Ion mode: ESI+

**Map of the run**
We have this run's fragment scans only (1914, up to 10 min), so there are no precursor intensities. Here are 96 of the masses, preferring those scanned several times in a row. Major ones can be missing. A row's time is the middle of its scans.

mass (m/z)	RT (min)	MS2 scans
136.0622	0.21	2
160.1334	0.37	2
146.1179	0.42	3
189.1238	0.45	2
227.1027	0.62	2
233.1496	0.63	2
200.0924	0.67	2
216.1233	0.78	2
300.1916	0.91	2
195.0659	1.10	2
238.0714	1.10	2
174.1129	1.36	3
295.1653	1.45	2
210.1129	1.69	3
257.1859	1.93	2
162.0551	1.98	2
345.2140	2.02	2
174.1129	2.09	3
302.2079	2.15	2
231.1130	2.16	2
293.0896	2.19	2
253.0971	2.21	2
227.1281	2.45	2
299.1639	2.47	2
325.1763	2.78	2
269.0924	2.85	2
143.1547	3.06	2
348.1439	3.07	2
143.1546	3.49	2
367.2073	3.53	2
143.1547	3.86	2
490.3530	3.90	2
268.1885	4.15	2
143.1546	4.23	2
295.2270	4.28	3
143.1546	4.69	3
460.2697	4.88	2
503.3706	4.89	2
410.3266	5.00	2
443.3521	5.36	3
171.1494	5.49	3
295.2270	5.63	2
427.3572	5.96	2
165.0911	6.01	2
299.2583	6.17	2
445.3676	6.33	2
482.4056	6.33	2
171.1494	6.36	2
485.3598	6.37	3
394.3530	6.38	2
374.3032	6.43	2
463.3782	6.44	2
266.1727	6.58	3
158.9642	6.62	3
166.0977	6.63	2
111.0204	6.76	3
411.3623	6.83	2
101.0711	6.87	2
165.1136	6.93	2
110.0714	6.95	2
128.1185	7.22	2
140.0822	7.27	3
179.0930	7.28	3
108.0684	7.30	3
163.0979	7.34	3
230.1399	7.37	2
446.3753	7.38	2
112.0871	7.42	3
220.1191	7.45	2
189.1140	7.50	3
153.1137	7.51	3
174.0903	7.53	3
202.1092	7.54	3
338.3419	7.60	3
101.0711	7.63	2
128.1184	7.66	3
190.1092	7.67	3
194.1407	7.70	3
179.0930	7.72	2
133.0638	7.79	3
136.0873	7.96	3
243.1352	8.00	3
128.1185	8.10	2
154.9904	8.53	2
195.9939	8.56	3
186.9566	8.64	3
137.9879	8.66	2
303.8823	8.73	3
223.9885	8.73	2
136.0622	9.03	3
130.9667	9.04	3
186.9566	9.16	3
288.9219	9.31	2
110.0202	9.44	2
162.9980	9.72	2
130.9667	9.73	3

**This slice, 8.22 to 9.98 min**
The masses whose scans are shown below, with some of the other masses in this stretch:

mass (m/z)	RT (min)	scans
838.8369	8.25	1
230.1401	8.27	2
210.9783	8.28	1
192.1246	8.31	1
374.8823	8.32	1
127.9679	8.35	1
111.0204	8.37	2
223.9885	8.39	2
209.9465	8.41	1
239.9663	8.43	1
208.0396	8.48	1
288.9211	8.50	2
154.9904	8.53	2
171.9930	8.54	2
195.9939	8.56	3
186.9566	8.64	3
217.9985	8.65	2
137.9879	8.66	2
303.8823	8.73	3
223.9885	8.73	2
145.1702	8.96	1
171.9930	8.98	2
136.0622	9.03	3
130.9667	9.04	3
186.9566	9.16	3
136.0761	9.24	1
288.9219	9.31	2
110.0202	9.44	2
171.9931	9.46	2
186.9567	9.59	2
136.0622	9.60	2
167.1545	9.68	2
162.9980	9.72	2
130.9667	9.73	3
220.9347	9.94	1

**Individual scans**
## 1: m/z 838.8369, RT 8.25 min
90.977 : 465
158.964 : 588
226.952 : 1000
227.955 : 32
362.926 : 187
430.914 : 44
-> Likely salt cluster ion. This scan alone may not settle the call.

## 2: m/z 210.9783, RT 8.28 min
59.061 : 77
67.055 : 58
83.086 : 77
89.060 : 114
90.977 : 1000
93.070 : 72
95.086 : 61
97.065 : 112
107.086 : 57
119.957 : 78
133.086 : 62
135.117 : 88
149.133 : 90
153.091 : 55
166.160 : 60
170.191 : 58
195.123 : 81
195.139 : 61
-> No confident match or formula.

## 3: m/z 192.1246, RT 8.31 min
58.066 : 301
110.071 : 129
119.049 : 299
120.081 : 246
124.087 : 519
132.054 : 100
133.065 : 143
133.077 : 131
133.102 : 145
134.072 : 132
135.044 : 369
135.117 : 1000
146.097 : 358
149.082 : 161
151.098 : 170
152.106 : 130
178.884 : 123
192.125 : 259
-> Composition C9H14N5+; not identified further. This scan alone may not settle the call.

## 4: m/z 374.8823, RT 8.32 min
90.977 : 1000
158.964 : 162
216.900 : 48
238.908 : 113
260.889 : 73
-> Likely inorganic or metal-containing ion.

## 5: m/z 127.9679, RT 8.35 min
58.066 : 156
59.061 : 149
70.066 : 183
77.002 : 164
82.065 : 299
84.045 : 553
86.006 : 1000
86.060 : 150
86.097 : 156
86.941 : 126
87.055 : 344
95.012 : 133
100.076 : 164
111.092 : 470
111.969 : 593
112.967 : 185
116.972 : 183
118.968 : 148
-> Not annotated.

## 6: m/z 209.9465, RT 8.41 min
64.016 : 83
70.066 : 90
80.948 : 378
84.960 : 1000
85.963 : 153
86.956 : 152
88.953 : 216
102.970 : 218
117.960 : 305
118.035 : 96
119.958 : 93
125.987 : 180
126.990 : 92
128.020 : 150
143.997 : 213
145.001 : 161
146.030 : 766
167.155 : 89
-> No confident match or formula.

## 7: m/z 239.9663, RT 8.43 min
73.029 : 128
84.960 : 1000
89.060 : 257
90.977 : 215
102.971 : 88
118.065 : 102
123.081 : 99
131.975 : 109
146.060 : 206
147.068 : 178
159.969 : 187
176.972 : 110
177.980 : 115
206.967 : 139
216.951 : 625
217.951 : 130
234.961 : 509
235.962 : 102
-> Likely inorganic or metal-containing ion.

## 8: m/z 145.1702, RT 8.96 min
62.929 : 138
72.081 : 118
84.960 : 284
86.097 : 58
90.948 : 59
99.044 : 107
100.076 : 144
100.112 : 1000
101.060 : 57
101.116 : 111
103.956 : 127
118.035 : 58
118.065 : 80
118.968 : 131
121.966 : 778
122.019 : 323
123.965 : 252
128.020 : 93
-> Likely formula C8H20N2 ([M+H]+, ion C8H21N2+). Much of the strong signal is not assigned to this ion.

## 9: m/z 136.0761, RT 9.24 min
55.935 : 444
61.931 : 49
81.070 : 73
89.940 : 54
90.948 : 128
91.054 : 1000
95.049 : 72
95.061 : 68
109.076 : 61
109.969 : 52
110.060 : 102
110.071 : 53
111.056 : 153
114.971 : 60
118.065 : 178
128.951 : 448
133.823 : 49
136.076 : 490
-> Tentative composition C8H10NO+. This scan alone may not settle the call.
Peaks:
m/z 81.070 C6H9+ loss of C2HNO
m/z 91.054 C7H7+ loss of CH3NO
m/z 95.049 C6H7O+ loss of C2H3N
m/z 110.060 C6H8NO+ loss of C2H2
m/z 118.065 C8H8N+ loss of H2O
m/z 136.076 precursor

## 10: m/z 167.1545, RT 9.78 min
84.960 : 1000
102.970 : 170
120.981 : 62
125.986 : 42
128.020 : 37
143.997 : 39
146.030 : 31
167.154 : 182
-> Tentative composition C10H19N2+. This spectrum alone may not be enough to confirm it. Much of the strong signal is not assigned to this ion.

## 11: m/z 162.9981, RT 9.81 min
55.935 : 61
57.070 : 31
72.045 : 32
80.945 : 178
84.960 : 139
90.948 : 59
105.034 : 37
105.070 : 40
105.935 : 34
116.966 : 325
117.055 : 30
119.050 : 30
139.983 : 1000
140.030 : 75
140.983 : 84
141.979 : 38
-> Likely inorganic or metal-containing ion.

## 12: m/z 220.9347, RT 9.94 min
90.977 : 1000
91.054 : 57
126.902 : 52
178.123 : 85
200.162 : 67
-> Likely inorganic or metal-containing ion.

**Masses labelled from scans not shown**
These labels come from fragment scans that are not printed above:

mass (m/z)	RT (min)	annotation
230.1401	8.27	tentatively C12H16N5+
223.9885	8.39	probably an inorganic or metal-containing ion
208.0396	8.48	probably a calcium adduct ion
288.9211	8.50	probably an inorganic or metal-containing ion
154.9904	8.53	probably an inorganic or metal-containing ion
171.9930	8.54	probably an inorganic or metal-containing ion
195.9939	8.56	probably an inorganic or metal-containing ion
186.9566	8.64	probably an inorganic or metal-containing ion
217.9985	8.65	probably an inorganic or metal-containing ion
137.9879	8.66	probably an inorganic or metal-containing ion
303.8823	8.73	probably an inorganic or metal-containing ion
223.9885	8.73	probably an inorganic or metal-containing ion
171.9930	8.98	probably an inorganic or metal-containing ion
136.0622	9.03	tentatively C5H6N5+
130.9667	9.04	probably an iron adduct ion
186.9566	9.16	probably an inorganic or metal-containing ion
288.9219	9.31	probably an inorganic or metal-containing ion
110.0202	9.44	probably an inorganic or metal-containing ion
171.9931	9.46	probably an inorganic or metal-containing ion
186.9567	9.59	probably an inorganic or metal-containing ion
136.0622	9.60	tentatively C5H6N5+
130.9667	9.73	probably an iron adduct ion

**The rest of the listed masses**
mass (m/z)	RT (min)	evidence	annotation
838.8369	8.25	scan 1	probably a salt cluster ion
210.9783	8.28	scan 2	not assigned
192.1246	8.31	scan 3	probably C9H14N5+
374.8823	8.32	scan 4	probably an inorganic or metal-containing ion
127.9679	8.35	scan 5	not assigned
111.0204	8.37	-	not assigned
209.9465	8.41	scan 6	not assigned
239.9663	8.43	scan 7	probably an inorganic or metal-containing ion
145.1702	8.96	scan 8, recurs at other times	probably C8H20N2 [M+H]+ (the spectrum may be mixed) (perhaps background, or a peak's tail)
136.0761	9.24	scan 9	tentatively C8H10NO+
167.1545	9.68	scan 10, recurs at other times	tentatively C10H19N2+ (the spectrum may be mixed) (perhaps background, or a peak's tail)
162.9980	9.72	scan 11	probably an inorganic or metal-containing ion
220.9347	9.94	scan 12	probably an inorganic or metal-containing ion